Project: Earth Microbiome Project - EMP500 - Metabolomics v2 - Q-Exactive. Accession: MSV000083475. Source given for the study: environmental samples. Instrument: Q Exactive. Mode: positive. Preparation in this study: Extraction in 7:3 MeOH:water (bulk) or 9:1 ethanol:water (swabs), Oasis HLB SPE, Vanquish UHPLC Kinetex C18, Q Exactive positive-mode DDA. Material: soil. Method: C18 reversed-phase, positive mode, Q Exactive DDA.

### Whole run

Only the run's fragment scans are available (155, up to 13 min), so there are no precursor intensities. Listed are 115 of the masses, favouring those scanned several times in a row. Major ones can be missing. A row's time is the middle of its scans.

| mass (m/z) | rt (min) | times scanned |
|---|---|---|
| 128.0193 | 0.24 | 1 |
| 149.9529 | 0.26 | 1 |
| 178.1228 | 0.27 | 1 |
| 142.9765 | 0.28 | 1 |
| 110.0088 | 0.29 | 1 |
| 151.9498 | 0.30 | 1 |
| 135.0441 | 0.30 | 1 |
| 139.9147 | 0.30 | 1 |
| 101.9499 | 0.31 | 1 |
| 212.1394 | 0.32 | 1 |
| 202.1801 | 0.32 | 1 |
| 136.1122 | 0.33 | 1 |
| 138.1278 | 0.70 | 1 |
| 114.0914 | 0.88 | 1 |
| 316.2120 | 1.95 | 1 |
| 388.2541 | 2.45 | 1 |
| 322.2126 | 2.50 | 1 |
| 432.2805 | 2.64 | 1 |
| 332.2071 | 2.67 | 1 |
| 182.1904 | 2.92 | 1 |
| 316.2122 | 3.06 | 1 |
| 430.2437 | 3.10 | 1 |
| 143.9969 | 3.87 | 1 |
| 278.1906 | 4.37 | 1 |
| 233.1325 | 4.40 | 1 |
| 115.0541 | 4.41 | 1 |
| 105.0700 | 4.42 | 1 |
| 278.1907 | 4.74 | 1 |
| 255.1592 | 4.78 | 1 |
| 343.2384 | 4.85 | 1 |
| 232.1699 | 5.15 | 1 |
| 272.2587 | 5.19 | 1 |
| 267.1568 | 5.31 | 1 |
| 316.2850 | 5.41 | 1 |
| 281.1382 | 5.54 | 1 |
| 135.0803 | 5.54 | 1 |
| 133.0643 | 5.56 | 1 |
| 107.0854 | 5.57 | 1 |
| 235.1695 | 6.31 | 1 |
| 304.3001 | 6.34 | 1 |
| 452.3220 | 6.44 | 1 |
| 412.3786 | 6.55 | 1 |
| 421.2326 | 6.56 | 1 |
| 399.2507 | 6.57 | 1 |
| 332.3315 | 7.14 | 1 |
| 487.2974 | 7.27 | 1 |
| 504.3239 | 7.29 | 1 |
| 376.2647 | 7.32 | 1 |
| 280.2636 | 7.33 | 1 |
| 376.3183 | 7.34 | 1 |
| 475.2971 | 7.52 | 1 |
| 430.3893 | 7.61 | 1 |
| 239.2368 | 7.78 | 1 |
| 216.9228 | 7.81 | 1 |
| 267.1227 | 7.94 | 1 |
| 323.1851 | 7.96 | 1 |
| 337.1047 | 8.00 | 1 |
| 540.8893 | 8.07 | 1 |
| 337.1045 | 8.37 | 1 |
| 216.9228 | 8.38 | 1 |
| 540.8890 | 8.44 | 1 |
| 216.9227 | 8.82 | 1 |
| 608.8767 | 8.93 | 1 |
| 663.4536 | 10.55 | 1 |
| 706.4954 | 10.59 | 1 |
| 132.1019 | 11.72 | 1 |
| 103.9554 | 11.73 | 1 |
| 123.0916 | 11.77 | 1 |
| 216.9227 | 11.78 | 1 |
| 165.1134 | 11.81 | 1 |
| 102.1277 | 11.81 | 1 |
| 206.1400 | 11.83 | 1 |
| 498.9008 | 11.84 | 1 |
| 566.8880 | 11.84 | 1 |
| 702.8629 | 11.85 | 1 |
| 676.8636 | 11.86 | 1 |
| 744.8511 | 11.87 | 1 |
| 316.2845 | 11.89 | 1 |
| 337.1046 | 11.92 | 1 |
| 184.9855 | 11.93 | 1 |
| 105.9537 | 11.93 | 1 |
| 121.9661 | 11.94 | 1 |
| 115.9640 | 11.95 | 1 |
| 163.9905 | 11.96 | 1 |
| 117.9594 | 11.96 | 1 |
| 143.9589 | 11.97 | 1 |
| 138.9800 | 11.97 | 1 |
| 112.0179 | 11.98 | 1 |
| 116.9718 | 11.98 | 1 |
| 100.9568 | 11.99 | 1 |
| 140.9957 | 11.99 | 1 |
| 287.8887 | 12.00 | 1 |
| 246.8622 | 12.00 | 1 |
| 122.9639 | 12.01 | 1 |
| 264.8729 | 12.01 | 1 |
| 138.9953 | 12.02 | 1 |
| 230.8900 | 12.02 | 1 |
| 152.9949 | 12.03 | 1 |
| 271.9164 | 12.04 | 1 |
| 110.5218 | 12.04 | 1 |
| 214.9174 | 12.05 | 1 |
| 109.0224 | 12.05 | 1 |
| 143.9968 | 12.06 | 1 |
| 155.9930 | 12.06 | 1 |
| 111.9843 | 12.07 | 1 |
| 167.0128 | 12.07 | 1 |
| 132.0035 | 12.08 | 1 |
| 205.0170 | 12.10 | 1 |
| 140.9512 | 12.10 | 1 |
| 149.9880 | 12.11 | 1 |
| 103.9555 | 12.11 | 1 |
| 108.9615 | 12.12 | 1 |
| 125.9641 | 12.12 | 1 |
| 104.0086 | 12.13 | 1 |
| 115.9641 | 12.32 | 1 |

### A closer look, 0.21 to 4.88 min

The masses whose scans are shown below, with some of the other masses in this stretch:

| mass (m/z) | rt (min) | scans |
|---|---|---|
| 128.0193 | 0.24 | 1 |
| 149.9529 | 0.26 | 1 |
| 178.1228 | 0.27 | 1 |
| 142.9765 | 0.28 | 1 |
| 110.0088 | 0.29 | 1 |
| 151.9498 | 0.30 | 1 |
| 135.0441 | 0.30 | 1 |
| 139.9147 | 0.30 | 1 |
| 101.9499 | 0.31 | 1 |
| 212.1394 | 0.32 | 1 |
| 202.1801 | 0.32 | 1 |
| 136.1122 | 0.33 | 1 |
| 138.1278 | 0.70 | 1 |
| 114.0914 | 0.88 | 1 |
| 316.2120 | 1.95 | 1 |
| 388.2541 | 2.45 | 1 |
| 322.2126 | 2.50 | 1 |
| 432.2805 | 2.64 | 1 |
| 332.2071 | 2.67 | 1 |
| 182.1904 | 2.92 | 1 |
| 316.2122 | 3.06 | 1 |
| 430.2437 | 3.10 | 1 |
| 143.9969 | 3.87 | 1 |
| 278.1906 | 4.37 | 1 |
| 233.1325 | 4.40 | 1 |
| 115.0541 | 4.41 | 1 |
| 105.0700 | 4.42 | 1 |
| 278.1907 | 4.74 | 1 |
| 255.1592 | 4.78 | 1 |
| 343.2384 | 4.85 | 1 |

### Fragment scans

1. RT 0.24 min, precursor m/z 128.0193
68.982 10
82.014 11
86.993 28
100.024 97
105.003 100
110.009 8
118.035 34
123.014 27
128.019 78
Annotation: Likely magnesium adduct ion: MgC3H6NO3+. Confidence 0.73.

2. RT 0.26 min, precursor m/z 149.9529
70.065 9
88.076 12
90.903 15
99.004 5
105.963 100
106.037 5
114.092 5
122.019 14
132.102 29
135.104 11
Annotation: Reads as inorganic or metal-containing ion. This scan alone may not settle the call. Confidence 0.78.

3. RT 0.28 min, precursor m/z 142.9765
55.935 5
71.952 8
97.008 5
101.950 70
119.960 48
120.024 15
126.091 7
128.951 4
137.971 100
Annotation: Reads as inorganic or metal-containing ion. Confidence 0.80.

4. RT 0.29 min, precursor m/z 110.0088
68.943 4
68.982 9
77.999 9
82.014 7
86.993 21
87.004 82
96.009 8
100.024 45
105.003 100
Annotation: Likely magnesium adduct ion: MgC3H4NO2+. Confidence 0.83.

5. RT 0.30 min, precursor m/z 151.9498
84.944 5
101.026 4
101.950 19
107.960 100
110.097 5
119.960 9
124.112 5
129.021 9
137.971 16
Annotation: Reads as inorganic or metal-containing ion. Confidence 0.80.

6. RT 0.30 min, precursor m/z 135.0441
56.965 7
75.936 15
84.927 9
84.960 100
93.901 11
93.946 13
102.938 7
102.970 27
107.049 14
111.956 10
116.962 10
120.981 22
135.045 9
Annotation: Ion formula probably C8H7O2+. Much of the strong signal is not assigned to this ion.

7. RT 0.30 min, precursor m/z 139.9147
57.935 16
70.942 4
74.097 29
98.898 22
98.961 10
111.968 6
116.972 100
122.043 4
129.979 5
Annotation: Reads as inorganic or metal-containing ion. Confidence 0.80.

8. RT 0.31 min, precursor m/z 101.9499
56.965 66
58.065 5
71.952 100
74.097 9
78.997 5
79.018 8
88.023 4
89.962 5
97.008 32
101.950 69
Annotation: Likely calcium adduct ion: CaNO3+. Confidence 0.64.

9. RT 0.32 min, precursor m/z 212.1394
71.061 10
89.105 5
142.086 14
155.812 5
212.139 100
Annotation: C10H18N3O2+; most likely C10H17N3O2 as [M+H]+. No structure assigned. Confidence 0.82.
Assigned peaks: 71.061 C3H7N2+; 142.086 C7H12NO2+ (C3H6N2 lost); 212.139 precursor
Possible structures for C10H17N3O2 [M+H]+ (probability): 2-amino-7-(1-aminoprop-2-enylideneamino)hept-4-enoic acid, C=CC(N)=NCCC=CCC(N)C(=O)O, p=0.10; 2-amino-7-(1-aminoprop-2-enylideneamino)hept-5-enoic acid, C=CC(N)=NCC=CCCC(N)C(=O)O, p=0.05; something else, p=0.85

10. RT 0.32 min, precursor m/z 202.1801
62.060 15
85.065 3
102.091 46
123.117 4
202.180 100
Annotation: [M+H]+ of C11H23NO2, probably 4-Hydroxy-1-(2-hydroxyethyl)-2,2,6,6-tetramethylpiperidine, CC1(C)CC(O)CC(C)(C)N1CCO. Confidence 0.78.
Assigned peaks: 62.060 C2H8NO+; 85.065 C5H9O+; 102.091 C5H12NO+; 123.117 C9H15+; 202.180 precursor
Possible structures for C11H23NO2 [M+H]+ (probability): 4-Hydroxy-1-(2-hydroxyethyl)-2,2,6,6-tetramethylpiperidine, CC1(C)CC(O)CC(C)(C)N1CCO, p=0.78; 1-(2-hydroxyethyl)-2,2,5,6-tetramethylpiperidin-4-ol, CC1C(O)CC(C)(C)N(CCO)C1C, p=0.04; 1-(2-hydroxyethyl)-2,2,5,5-tetramethylpiperidin-4-ol, CC1(C)CN(CCO)C(C)(C)CC1O, p=0.04; something else, p=0.14

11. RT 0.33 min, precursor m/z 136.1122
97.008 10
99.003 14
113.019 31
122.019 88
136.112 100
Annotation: Ion formula probably C9H14N+.

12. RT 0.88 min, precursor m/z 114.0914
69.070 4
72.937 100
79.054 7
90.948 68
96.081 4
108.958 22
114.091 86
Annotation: Ion formula probably C6H12NO+. Much of the strong signal is not assigned to this ion.

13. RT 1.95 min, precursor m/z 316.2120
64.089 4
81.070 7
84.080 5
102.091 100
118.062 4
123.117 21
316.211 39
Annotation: C16H30NO5+; most likely C16H29NO5 as [M+H]+. No structure assigned. Confidence 0.90.
Assigned peaks: 81.070 C6H9+; 84.080 C5H10N+; 102.091 C5H12NO+; 123.117 C9H15+; 316.211 precursor
Possible structures for C16H29NO5 [M+H]+ (probability): COC(=O)CCC(=O)OCCN1C(C)(C)CC(O)CC1(C)C, p=0.11; CC1(C)CC(OC(=O)CCCC(=O)O)CC(C)(C)N1CCO (in silico), p=0.03; COC(=O)CCC(=O)OC1CC(C)(C)N(CCO)C(C)(C)C1 (in silico), p=0.03; something else, p=0.83

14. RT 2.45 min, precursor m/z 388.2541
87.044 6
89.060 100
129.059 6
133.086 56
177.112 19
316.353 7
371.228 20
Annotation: [M+NH4]+ of C16H34O9, probably Octaethylene glycol, OCCOCCOCCOCCOCCOCCOCCOCCO. Confidence 0.90. Likely class: Organooxygen compounds.
Assigned peaks: 87.044 C4H7O2+; 89.060 C4H9O2+; 133.086 C6H13O3+; 177.112 C8H17O4+; 371.228 C16H35O9+ (NH3 lost)
Possible structures for C16H34O9 [M+NH4]+ (probability): Octaethylene glycol, OCCOCCOCCOCCOCCOCCOCCOCCO, p=0.90; something else, p=0.10

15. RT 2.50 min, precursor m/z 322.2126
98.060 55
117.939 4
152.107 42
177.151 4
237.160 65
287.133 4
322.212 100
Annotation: C17H28N3O3+; most likely C17H27N3O3 as [M+H]+. No structure assigned. Confidence 0.73.
Assigned peaks: 98.060 C5H8NO+; 152.107 C9H14NO+; 237.160 C13H21N2O2+ (C4H7NO lost); 322.212 precursor

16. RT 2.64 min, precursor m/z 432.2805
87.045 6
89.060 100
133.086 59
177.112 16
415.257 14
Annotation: [M+NH4]+ of C18H38O10, probably Nonaethylene glycol, OCCOCCOCCOCCOCCOCCOCCOCCOCCO. Confidence 0.88.
Assigned peaks: 87.045 C4H7O2+; 89.060 C4H9O2+; 133.086 C6H13O3+; 177.112 C8H17O4+
Possible structures for C18H38O10 [M+NH4]+ (probability): Nonaethylene glycol, OCCOCCOCCOCCOCCOCCOCCOCCOCCO, p=0.88; something else, p=0.12

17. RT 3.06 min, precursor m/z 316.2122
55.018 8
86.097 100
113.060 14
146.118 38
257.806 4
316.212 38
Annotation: C16H30NO5+; most likely C16H29NO5 as [M+H]+. No structure assigned. This scan alone may not settle the call. Confidence 0.83.
Assigned peaks: 55.018 C3H3O+; 86.097 C5H12N+; 113.060 C6H9O2+; 146.118 C7H16NO2+; 316.212 precursor
Possible structures for C16H29NO5 [M+H]+ (probability): CC(C)CC(NC(=O)CCCCCCCCC(=O)O)C(=O)O (in silico), p=0.08; CCC(C)C(NC(=O)CCCCCCCCC(=O)O)C(=O)O (in silico), p=0.04; something else, p=0.88

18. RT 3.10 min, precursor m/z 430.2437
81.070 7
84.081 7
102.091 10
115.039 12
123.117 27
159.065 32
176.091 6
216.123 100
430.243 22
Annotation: [M+H]+ of C21H35NO8, probably COC(=O)CCC(=O)OCCN1C(C)(C)CC(OC(=O)CCC(=O)OC)CC1(C)C. Confidence 0.78.
Assigned peaks: 81.070 C6H9+; 84.081 C5H10N+ tetrahydropyridinium (piperidine type); 102.091 C5H12NO+; 115.039 C5H7O3+; 123.117 C9H15+; 159.065 C7H11O4+; 176.091 C7H14NO4+; 216.123 C10H18NO4+; 430.243 precursor
Possible structures for C21H35NO8 [M+H]+ (probability): COC(=O)CCC(=O)OCCN1C(C)(C)CC(OC(=O)CCC(=O)OC)CC1(C)C, p=0.78; something else, p=0.22

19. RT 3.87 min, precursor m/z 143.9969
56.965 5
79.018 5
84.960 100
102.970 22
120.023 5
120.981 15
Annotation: Reads as inorganic or metal-containing ion. Confidence 0.80.

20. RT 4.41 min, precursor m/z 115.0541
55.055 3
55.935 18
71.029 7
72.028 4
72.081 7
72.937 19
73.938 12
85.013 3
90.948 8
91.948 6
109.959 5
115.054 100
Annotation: Reads as inorganic or metal-containing ion. This scan alone may not settle the call. Confidence 0.78.

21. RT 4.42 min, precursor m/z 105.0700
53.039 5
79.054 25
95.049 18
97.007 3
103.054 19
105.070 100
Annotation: Ion formula C8H9+; adduct and structure open.

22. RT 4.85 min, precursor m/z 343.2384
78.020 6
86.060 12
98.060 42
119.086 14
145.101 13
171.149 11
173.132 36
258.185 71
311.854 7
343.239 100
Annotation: Formula candidates: C21H31N2O2+ 0.82. If right, neutral C21H30N2O2, [M+H]+. Assuming C21H31N2O2+: assigned product ions: 258.185 C17H24NO+, 173.132 C13H17+, 171.149 C9H19N2O+, 145.101 C11H13+, 119.086 C9H11+, 98.060 C5H8NO+, 86.060 C4H8NO+.

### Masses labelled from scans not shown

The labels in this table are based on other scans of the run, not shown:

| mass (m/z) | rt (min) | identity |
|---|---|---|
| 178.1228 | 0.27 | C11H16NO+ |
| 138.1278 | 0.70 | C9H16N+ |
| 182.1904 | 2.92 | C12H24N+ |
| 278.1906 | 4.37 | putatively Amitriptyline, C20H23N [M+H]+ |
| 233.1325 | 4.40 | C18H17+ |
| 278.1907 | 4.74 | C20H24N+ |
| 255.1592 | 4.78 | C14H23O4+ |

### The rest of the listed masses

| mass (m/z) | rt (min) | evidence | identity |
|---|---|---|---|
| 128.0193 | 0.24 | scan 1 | probably a magnesium adduct ion |
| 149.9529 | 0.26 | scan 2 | probably an inorganic or metal-containing ion |
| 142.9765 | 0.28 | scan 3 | probably an inorganic or metal-containing ion |
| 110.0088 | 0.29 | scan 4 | probably a magnesium adduct ion |
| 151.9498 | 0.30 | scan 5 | probably an inorganic or metal-containing ion |
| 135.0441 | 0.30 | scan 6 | tentatively C8H7O2+ (the spectrum may be mixed) |
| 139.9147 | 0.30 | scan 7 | probably an inorganic or metal-containing ion |
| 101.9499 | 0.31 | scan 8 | probably a calcium adduct ion |
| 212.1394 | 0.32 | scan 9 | probably C10H17N3O2 [M+H]+ |
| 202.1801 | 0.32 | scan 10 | likely 4-Hydroxy-1-(2-hydroxyethyl)-2,2,6,6-tetramethylpiperidine, C11H23NO2 [M+H]+, usually a lab contaminant |
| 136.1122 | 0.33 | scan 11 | tentatively C9H14N+ |
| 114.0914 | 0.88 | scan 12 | tentatively C6H12NO+ (the spectrum may be mixed) |
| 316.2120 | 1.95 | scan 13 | probably C16H29NO5 [M+H]+ |
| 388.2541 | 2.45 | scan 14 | likely Octaethylene glycol, C16H34O9 [M+NH4]+, usually a lab contaminant |
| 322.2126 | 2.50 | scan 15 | probably C17H27N3O3 [M+H]+ |
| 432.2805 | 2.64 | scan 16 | likely Nonaethylene glycol, C18H38O10 [M+NH4]+, usually a lab contaminant |
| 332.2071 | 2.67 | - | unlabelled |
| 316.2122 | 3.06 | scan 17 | probably C16H29NO5 [M+H]+ |
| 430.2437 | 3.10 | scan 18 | likely COC(=O)CCC(=O)OCCN1C(C)(C)CC(OC(=O)CCC(=O)OC)CC1(C)C, C21H35NO8 [M+H]+, usually a lab contaminant |
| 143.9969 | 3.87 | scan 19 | probably an inorganic or metal-containing ion |
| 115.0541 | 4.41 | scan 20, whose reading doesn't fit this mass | unlabelled |
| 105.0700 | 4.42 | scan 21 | probably C8H9+ |
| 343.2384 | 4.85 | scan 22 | unlabelled |